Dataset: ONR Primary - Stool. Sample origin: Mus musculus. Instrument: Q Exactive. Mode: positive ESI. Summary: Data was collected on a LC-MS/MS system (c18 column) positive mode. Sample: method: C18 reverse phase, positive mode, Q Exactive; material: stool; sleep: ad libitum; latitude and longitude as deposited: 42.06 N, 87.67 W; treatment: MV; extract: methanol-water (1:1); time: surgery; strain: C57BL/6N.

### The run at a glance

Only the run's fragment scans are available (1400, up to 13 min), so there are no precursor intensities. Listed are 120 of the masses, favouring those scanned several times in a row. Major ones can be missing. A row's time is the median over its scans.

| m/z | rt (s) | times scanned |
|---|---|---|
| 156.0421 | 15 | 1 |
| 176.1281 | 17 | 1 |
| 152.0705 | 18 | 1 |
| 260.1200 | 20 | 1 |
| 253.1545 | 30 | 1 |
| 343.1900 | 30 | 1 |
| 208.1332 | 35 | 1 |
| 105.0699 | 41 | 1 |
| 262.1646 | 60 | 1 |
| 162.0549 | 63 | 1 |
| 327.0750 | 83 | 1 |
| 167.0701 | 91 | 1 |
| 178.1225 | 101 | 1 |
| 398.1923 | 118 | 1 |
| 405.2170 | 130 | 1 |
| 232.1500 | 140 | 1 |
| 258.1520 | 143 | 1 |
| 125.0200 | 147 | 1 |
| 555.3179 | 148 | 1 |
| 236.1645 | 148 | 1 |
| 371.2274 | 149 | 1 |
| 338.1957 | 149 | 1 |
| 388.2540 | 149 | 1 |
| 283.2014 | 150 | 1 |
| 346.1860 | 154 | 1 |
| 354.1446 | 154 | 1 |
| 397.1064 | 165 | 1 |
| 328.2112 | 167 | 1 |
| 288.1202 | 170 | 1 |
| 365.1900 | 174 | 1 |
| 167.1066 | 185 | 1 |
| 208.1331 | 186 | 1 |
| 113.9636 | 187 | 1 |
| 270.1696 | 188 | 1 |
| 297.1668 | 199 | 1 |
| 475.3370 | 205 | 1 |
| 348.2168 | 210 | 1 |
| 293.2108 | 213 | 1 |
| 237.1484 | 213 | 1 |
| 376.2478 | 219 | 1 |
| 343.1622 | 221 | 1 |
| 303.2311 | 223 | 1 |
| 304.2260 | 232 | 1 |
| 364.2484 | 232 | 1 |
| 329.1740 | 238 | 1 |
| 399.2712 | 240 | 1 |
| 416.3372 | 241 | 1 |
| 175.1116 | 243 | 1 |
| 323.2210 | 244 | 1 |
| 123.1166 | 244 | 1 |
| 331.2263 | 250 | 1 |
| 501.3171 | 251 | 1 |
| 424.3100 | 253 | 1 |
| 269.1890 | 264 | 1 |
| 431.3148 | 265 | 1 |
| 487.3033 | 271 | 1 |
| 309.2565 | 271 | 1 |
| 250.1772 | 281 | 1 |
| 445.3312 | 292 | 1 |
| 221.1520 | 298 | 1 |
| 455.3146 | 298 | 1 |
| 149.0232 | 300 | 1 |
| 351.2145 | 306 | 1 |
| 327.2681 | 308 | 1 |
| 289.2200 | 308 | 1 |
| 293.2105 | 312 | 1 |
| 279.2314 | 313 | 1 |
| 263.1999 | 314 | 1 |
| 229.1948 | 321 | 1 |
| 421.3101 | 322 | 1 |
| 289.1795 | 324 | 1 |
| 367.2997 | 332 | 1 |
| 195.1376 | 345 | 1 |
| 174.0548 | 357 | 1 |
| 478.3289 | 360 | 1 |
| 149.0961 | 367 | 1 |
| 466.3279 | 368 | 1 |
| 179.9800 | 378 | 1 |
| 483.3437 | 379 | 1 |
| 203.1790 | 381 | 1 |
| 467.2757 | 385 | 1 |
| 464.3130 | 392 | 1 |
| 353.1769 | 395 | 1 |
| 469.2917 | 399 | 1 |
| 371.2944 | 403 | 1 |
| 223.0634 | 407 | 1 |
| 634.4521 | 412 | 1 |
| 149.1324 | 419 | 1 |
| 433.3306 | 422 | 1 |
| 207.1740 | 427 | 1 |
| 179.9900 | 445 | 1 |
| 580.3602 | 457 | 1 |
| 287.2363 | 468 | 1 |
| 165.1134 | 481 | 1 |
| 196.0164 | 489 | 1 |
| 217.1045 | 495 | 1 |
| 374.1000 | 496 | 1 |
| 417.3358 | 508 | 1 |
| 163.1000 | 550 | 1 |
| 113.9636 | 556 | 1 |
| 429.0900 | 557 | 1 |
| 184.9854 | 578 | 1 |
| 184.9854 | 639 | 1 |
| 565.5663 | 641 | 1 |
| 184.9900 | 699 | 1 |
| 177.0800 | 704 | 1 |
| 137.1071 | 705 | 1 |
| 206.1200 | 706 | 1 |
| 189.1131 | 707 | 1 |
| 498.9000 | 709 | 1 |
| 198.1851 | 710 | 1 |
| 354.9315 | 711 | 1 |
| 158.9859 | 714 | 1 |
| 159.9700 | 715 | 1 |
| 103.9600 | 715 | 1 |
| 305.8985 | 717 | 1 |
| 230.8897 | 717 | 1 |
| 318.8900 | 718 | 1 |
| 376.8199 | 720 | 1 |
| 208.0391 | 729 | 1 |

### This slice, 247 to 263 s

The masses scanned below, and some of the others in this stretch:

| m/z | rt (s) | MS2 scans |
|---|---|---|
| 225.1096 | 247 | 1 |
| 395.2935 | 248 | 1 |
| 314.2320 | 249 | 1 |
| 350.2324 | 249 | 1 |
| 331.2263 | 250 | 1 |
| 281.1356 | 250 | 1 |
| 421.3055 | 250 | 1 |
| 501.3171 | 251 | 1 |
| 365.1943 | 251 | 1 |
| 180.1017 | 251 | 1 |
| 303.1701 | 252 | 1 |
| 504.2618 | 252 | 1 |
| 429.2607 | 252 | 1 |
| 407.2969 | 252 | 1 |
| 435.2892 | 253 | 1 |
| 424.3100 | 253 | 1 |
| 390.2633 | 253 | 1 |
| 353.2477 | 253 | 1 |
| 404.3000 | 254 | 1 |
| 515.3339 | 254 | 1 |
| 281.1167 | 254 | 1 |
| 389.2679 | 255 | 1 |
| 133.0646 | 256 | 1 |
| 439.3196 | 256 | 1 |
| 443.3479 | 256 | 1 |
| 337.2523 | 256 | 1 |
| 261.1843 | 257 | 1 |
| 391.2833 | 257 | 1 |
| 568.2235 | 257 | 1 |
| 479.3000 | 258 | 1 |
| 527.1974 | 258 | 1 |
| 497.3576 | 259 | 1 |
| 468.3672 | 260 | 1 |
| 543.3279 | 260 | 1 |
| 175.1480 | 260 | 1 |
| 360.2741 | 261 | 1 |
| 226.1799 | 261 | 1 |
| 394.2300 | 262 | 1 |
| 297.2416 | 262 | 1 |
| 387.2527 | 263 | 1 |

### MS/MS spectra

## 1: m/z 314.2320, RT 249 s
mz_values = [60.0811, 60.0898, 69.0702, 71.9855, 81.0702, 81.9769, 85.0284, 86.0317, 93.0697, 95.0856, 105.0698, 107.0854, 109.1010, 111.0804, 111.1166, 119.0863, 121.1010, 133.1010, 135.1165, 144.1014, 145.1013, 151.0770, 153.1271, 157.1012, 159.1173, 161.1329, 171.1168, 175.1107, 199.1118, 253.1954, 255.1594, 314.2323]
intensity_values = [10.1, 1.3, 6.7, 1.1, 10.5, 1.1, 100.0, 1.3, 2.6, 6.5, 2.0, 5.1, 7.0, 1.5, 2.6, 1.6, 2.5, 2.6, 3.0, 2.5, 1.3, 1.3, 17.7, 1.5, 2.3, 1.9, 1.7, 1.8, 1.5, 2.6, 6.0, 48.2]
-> Lipid: CAR 10:1 (C17H31NO4, [M+H]+). Double-bond position and branching are not determined.
Assigned peaks: m/z 314.2323 precursor; m/z 255.1594 C14H23O4+ (loss of C3H9N); m/z 153.1271 C10H17O+; m/z 109.1010 C8H13+; m/z 107.0854 C8H11+; m/z 95.0856 C7H11+; m/z 85.0284 C4H5O2+; m/z 81.0702 C6H9+; m/z 69.0702 C5H9+; m/z 60.0811 C3H10N+

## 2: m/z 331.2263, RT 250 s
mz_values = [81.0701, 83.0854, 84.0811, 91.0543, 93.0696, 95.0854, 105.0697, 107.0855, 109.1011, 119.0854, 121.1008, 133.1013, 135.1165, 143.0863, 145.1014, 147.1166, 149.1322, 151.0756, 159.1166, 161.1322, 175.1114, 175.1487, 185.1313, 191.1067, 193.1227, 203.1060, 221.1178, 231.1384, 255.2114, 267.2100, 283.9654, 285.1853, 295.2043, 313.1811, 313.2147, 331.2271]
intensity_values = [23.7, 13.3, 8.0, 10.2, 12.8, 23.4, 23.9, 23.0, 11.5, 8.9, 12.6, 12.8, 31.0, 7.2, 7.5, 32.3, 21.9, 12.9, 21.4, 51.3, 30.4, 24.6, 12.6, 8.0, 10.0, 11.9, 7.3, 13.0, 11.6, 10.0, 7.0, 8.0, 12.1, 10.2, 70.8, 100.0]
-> Precursor loses 2 H2O to 295.2043, C2H6O to 285.1853, CH2O2 + H2O to 267.2100. Fragments with one fitting formula: 161.1322 C12H17+, 159.1166 C12H15+, 151.0756 C9H11O2+, 149.1322 C11H17+, 147.1166 C11H15+, 145.1014 C11H13+, 135.1165 C10H15+, 133.1013 C10H13+, 121.1008 C9H13+, 119.0854 C9H11+, 109.1011 C8H13+, 107.0855 C8H11+, 105.0697 C8H9+, 95.0854 C7H11+, 93.0696 C7H9+, 91.0543 C7H7+, 84.0811 C5H10N+, 83.0854 C6H11+, 81.0701 C6H9+.

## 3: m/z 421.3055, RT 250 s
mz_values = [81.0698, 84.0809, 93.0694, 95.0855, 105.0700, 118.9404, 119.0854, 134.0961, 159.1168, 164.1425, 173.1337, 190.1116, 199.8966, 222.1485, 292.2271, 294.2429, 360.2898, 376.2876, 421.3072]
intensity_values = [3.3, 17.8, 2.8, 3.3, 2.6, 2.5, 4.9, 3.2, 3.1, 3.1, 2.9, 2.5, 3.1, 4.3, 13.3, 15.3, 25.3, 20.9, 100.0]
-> Ion formula probably C24H41N2O4+. Estimated probability 0.61.
Assigned peaks: m/z 421.3072 precursor; m/z 360.2898 C23H38NO2+ (loss of CH3NO2); m/z 294.2429 C18H32NO2+; m/z 292.2271 C18H30NO2+; m/z 222.1485 C13H20NO2+; m/z 164.1425 C11H18N+; m/z 159.1168 C12H15+; m/z 134.0961 C9H12N+; m/z 119.0854 C9H11+; m/z 105.0700 C8H9+; m/z 95.0855 C7H11+; m/z 93.0694 C7H9+; m/z 84.0809 C5H10N+; m/z 81.0698 C6H9+

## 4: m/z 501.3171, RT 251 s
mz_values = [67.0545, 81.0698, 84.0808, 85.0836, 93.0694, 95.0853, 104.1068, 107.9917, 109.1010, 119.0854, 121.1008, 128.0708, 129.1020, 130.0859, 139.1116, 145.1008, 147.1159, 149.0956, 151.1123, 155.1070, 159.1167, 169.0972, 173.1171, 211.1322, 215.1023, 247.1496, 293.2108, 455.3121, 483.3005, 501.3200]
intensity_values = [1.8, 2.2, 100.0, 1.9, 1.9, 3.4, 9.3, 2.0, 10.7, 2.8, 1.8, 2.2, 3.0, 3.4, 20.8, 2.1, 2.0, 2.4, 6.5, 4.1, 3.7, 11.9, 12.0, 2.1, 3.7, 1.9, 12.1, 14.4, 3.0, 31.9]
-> Precursor loses CH2O2 to 455.3121. Formula candidates: C25H45N2O8+, score 0.81. If right, neutral C25H44N2O8, [M+H]+. Assuming C25H45N2O8+: assigned product ions: 455.3121 C24H43N2O6+, 293.2108 C18H29O3+, 173.1171 C9H17O3+, 169.0972 C8H13N2O2+, 155.1070 C9H15O2+, 151.1123 C10H15O+, 139.1116 C9H15O+, 109.1010 C8H13+, 104.1068 C5H14NO+, 84.0808 C5H10N+.

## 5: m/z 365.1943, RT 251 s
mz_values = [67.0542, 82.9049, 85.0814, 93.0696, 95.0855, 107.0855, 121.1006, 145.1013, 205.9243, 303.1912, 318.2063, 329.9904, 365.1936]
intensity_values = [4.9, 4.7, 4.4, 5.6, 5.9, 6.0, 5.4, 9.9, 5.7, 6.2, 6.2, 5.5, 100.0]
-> Ion formula probably C20H29O6+. This scan alone may not settle the call. Estimated probability 0.79.
Assigned peaks: m/z 365.1936 precursor; m/z 145.1013 C11H13+; m/z 121.1006 C9H13+; m/z 107.0855 C8H11+; m/z 95.0855 C7H11+; m/z 93.0696 C7H9+; m/z 67.0542 C5H7+

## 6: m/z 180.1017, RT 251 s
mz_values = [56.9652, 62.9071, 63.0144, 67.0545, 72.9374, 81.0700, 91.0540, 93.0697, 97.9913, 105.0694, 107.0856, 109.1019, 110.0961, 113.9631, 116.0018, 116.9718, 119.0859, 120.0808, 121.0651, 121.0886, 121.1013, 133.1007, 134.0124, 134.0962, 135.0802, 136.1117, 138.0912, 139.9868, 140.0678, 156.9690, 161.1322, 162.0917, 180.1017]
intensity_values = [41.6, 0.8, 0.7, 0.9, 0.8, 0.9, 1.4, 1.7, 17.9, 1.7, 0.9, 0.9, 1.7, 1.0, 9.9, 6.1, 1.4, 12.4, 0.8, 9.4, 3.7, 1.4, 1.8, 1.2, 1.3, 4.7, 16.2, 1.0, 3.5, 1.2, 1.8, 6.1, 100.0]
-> Composition C10H14NO2+; not identified further.

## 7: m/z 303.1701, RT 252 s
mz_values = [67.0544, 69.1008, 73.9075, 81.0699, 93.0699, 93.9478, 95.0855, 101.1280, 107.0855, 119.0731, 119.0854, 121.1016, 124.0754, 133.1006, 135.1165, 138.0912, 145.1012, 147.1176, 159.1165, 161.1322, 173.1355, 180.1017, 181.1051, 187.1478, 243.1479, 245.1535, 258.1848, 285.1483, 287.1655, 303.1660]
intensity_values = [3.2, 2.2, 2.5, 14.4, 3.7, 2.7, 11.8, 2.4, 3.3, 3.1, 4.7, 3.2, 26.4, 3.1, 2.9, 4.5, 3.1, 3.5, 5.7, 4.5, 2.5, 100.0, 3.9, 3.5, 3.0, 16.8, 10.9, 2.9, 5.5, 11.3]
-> Ion formula probably C17H23N2O3+. Estimated probability 0.53.
Assigned peaks: m/z 245.1535 C16H21O2+ (loss of CH2N2O); m/z 180.1017 C10H14NO2+; m/z 161.1322 C12H17+; m/z 159.1165 C12H15+; m/z 138.0912 C8H12NO+; m/z 124.0754 C7H10NO+; m/z 119.0854 C9H11+; m/z 95.0855 C7H11+; m/z 81.0699 C6H9+

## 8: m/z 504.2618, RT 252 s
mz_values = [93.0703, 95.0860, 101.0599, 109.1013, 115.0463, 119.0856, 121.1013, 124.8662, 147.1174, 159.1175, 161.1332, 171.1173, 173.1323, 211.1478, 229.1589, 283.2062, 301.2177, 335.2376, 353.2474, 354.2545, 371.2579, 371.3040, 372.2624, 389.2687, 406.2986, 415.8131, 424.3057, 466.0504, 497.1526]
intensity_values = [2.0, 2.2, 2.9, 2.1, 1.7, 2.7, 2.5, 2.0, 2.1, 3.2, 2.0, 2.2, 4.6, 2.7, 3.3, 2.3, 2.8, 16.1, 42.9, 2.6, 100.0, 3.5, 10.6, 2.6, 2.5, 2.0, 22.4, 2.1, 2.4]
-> Ion formula probably C24H42NO8S+.

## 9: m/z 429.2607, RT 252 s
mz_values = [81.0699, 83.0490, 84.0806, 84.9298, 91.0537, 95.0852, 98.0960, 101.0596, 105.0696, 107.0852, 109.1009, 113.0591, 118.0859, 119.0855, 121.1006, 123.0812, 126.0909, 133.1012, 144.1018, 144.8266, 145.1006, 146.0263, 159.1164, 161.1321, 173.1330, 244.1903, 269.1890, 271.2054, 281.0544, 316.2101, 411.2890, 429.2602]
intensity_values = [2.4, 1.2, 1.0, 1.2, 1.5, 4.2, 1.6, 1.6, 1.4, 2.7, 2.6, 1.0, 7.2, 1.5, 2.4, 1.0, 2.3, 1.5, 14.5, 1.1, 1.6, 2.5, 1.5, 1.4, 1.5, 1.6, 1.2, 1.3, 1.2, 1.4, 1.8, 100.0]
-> Ion formula probably C24H38NaO5+. This scan alone may not settle the call.

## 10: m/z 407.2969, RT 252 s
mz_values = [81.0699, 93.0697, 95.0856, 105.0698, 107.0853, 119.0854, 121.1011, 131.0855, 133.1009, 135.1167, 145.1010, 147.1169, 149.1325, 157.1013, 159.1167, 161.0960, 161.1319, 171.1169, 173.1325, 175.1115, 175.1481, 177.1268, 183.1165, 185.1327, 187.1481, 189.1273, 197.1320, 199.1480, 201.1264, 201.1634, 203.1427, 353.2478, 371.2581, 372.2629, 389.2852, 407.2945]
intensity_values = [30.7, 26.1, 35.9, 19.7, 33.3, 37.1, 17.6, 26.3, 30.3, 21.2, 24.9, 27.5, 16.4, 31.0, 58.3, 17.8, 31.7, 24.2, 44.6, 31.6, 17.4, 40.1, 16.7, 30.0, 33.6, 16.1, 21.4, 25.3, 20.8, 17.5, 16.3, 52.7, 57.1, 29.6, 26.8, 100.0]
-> Ion C24H40NO4+, likely [M+NH4]+ of C24H36O4; structure open. Estimated probability 0.81. Likely class: Steroids and steroid derivatives. The selected precursor is its M+1 isotope peak.

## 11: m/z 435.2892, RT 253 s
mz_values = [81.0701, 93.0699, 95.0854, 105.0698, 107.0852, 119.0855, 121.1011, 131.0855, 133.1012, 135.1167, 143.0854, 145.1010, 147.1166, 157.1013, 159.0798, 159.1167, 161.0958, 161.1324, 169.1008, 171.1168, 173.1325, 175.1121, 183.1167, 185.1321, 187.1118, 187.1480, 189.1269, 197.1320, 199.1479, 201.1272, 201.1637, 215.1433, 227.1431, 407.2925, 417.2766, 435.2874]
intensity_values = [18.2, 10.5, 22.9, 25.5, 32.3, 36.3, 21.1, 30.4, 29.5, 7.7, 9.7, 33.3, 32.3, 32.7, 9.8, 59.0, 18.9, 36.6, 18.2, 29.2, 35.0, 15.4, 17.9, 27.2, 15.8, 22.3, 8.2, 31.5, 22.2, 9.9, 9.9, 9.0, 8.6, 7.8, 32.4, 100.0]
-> Composition C29H39O3+; not identified further. Estimated probability 0.99.
Assigned peaks: m/z 435.2874 precursor; m/z 407.2925 C28H39O2+ (loss of CO); m/z 227.1431 C16H19O+; m/z 215.1433 C15H19O+; m/z 201.1637 C15H21+; m/z 201.1272 C14H17O+; m/z 199.1479 C15H19+; m/z 197.1320 C15H17+; m/z 189.1269 C13H17O+; m/z 187.1480 C14H19+; m/z 187.1118 C13H15O+; m/z 185.1321 C14H17+; m/z 183.1167 C14H15+; m/z 175.1121 C12H15O+; m/z 173.1325 C13H17+; m/z 171.1168 C13H15+; m/z 169.1008 C13H13+; m/z 161.1324 C12H17+; m/z 161.0958 C11H13O+; m/z 159.1167 C12H15+; m/z 159.0798 C11H11O+; m/z 157.1013 C12H13+; m/z 147.1166 C11H15+; m/z 145.1010 C11H13+; m/z 143.0854 C11H11+; m/z 135.1167 C10H15+; m/z 133.1012 C10H13+; m/z 131.0855 C10H11+; m/z 121.1011 C9H13+; m/z 119.0855 C9H11+; m/z 107.0852 C8H11+; m/z 105.0698 C8H9+; m/z 95.0854 C7H11+; m/z 93.0699 C7H9+; m/z 81.0701 C6H9+

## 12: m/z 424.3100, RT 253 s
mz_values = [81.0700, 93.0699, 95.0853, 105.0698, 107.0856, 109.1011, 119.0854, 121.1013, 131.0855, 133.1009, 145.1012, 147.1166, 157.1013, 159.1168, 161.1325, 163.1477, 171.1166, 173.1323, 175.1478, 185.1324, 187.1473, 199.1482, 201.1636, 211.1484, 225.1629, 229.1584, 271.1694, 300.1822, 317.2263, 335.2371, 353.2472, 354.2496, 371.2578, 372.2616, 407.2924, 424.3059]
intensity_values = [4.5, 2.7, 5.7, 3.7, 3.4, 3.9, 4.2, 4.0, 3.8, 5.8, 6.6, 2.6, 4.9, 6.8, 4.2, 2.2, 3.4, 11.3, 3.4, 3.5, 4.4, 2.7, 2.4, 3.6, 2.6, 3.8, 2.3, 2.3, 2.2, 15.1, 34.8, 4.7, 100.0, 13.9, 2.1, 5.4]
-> Fragments with one fitting formula: 173.1323 C13H17+, 159.1168 C12H15+, 145.1012 C11H13+, 133.1009 C10H13+, 95.0853 C7H11+.

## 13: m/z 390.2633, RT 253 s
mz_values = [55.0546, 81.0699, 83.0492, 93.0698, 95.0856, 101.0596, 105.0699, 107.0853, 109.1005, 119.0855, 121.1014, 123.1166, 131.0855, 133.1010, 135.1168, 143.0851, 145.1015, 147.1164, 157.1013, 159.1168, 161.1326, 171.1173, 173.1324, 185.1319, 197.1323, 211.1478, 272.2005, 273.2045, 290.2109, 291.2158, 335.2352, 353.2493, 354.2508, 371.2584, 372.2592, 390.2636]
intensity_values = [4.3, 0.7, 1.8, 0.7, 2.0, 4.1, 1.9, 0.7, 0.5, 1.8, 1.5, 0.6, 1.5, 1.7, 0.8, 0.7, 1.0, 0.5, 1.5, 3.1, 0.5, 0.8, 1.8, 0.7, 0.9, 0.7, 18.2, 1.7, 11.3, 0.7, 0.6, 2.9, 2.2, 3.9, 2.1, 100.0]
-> Ion formula probably C23H36NO4+. Estimated probability 0.59.
Assigned peaks: m/z 390.2636 precursor; m/z 290.2109 C18H28NO2+; m/z 272.2005 C18H26NO+; m/z 197.1323 C15H17+; m/z 173.1324 C13H17+; m/z 171.1173 C13H15+; m/z 159.1168 C12H15+; m/z 157.1013 C12H13+; m/z 145.1015 C11H13+; m/z 135.1168 C10H15+; m/z 133.1010 C10H13+; m/z 131.0855 C10H11+; m/z 121.1014 C9H13+; m/z 119.0855 C9H11+; m/z 105.0699 C8H9+; m/z 101.0596 C5H9O2+; m/z 95.0856 C7H11+; m/z 83.0492 C5H7O+; m/z 55.0546 C4H7+

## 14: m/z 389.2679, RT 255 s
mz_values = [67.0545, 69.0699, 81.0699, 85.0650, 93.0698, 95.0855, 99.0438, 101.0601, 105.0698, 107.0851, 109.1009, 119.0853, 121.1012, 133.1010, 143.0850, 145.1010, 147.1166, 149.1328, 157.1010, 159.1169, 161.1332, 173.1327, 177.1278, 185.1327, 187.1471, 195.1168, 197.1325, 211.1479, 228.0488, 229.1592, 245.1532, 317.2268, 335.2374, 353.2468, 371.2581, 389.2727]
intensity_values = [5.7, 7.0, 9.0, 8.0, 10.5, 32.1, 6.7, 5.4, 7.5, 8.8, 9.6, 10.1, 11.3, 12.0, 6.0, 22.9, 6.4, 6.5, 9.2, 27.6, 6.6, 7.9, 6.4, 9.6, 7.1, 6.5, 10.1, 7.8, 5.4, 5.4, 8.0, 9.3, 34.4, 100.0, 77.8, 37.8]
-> Ion C24H37O4+, likely [M+H-2H2O]+ of C24H40O6; structure open. Estimated probability 0.81. Likely class: Steroids and steroid derivatives.
Assigned peaks: m/z 389.2727 precursor; m/z 371.2581 C24H35O3+ (loss of H2O); m/z 353.2468 C24H33O2+ (loss of 2 H2O); m/z 335.2374 C24H31O+ (loss of 3 H2O); m/z 317.2268 C24H29+; m/z 245.1532 C16H21O2+; m/z 229.1592 C16H21O+; m/z 211.1479 C16H19+; m/z 197.1325 C15H17+; m/z 195.1168 C15H15+; m/z 187.1471 C14H19+; m/z 185.1327 C14H17+; m/z 177.1278 C12H17O+; m/z 173.1327 C13H17+; m/z 161.1332 C12H17+; m/z 159.1169 C12H15+; m/z 157.1010 C12H13+; m/z 149.1328 C11H17+; m/z 147.1166 C11H15+; m/z 145.1010 C11H13+; m/z 143.0850 C11H11+; m/z 133.1010 C10H13+; m/z 121.1012 C9H13+; m/z 119.0853 C9H11+; m/z 109.1009 C8H13+; m/z 107.0851 C8H11+; m/z 105.0698 C8H9+; m/z 101.0601 C5H9O2+; m/z 99.0438 C5H7O2+; m/z 95.0855 C7H11+; m/z 93.0698 C7H9+; m/z 85.0650 C5H9O+; m/z 81.0699 C6H9+; m/z 69.0699 C5H9+; m/z 67.0545 C5H7+
Structure candidates, most likely first: 0.11 3beta,7alpha,12alpha-Trihydroxychol-5-en-24-oic Acid, CC(CCC(=O)O)C1CCC2C3C(O)C=C4CC(O)CCC4(C)C3CC(O)C12C as [M+H-H2O]+; 0.05 CC(CCC(=O)O)C1CCC2C3C(O)C(O)C4CC(O)CCC4(C)C3CC(O)C12C as [M+H-2H2O]+; 0.04 CC(CCC(=O)O)C1CCC2C3C(=O)C(O)C4CC(O)CCC4(C)C3CCC12C as [M+H-H2O]+; 0.80 none of these

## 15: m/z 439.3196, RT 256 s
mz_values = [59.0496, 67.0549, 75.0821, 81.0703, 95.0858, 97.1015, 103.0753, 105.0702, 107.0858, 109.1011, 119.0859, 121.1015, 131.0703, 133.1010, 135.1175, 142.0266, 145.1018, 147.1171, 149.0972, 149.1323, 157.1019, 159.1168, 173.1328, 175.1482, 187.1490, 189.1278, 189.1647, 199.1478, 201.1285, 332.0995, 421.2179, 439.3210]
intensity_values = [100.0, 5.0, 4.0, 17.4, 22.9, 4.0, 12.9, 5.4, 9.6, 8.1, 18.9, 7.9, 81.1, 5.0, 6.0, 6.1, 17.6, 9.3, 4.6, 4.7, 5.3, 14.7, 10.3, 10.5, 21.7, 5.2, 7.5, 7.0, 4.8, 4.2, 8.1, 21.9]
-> Composition C29H43O3+; not identified further. This scan alone may not settle the call. Estimated probability 0.95.
Assigned peaks: m/z 439.3210 precursor; m/z 199.1478 C15H19+; m/z 189.1278 C13H17O+; m/z 187.1490 C14H19+; m/z 175.1482 C13H19+; m/z 173.1328 C13H17+; m/z 159.1168 C12H15+; m/z 157.1019 C12H13+; m/z 149.1323 C11H17+; m/z 147.1171 C11H15+; m/z 145.1018 C11H13+; m/z 135.1175 C10H15+; m/z 133.1010 C10H13+; m/z 131.0703 C6H11O3+; m/z 121.1015 C9H13+; m/z 119.0859 C9H11+; m/z 109.1011 C8H13+; m/z 107.0858 C8H11+; m/z 105.0702 C8H9+; m/z 103.0753 C5H11O2+; m/z 95.0858 C7H11+; m/z 81.0703 C6H9+; m/z 67.0549 C5H7+; m/z 59.0496 C3H7O+

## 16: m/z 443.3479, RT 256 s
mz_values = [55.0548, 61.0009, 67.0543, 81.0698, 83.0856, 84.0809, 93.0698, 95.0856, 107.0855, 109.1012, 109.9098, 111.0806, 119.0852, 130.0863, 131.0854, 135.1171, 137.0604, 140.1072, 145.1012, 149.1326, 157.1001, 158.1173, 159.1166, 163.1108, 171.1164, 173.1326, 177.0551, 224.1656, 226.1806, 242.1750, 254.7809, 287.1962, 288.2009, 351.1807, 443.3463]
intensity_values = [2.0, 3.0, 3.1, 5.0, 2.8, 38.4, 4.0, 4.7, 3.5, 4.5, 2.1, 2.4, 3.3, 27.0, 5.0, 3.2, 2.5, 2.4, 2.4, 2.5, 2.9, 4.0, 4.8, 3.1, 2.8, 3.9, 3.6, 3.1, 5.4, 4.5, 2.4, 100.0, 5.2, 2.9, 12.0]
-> Ion formula probably C24H47N2O5+. This scan alone may not settle the call. Estimated probability 0.78.
Assigned peaks: m/z 443.3463 precursor; m/z 287.1962 C14H27N2O4+; m/z 242.1750 C13H24NO3+; m/z 226.1806 C13H24NO2+; m/z 159.1166 C12H15+; m/z 158.1173 C8H16NO2+; m/z 131.0854 C10H11+; m/z 130.0863 C6H12NO2+; m/z 109.1012 C8H13+; m/z 95.0856 C7H11+; m/z 93.0698 C7H9+; m/z 84.0809 C5H10N+; m/z 81.0698 C6H9+

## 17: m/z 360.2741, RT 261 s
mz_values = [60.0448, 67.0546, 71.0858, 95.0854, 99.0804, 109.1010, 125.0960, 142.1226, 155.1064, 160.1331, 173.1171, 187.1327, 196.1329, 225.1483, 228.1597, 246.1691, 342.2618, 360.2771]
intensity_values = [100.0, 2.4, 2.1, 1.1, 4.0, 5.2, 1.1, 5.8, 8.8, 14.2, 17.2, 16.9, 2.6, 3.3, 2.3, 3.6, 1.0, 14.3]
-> Ion C19H38NO5+, likely [M+H]+ of C19H37NO5; structure open. Estimated probability 0.86.
Assigned peaks: m/z 360.2771 precursor; m/z 187.1327 C10H19O3+; m/z 173.1171 C9H17O3+; m/z 160.1331 C8H18NO2+; m/z 155.1064 C9H15O2+; m/z 142.1226 C8H16NO+; m/z 109.1010 C8H13+; m/z 60.0448 C2H6NO+

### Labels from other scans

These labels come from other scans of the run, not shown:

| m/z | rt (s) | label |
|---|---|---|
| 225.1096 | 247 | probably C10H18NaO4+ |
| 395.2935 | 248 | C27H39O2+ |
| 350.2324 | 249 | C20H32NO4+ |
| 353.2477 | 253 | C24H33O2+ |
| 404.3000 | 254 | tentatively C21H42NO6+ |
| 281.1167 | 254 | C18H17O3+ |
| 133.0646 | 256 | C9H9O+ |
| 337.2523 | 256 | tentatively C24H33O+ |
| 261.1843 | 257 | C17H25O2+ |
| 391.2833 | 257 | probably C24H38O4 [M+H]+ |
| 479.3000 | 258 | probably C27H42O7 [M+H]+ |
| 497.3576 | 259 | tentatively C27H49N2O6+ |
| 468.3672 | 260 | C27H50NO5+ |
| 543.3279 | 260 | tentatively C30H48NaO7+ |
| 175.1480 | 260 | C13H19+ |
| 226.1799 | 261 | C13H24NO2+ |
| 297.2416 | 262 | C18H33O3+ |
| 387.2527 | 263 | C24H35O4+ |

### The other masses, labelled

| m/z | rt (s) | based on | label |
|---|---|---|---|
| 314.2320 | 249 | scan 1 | CAR 10:1, C17H31NO4 [M+H]+ |
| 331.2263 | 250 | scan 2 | unknown |
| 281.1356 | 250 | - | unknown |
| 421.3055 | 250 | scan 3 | tentatively C24H41N2O4+ |
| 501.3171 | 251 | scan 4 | unknown |
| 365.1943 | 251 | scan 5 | tentatively C20H29O6+ |
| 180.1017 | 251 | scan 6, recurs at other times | probably C10H14NO2+ (perhaps background, or a peak's tail) |
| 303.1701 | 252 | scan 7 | tentatively C17H23N2O3+ |
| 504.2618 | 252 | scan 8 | tentatively C24H42NO8S+ |
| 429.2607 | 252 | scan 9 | tentatively C24H38NaO5+ |
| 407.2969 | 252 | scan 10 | perhaps an isotope peak of C24H40NO4+ |
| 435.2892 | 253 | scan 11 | C29H39O3+ |
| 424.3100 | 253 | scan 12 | unknown |
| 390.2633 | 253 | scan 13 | tentatively C23H36NO4+ |
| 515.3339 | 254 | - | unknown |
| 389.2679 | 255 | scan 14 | probably C24H40O6 [M+H-2H2O]+ |
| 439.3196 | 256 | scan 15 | probably C29H43O3+ |
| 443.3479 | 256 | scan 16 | tentatively C24H47N2O5+ |
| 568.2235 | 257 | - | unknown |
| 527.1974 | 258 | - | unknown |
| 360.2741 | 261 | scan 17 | probably C19H37NO5 [M+H]+ |
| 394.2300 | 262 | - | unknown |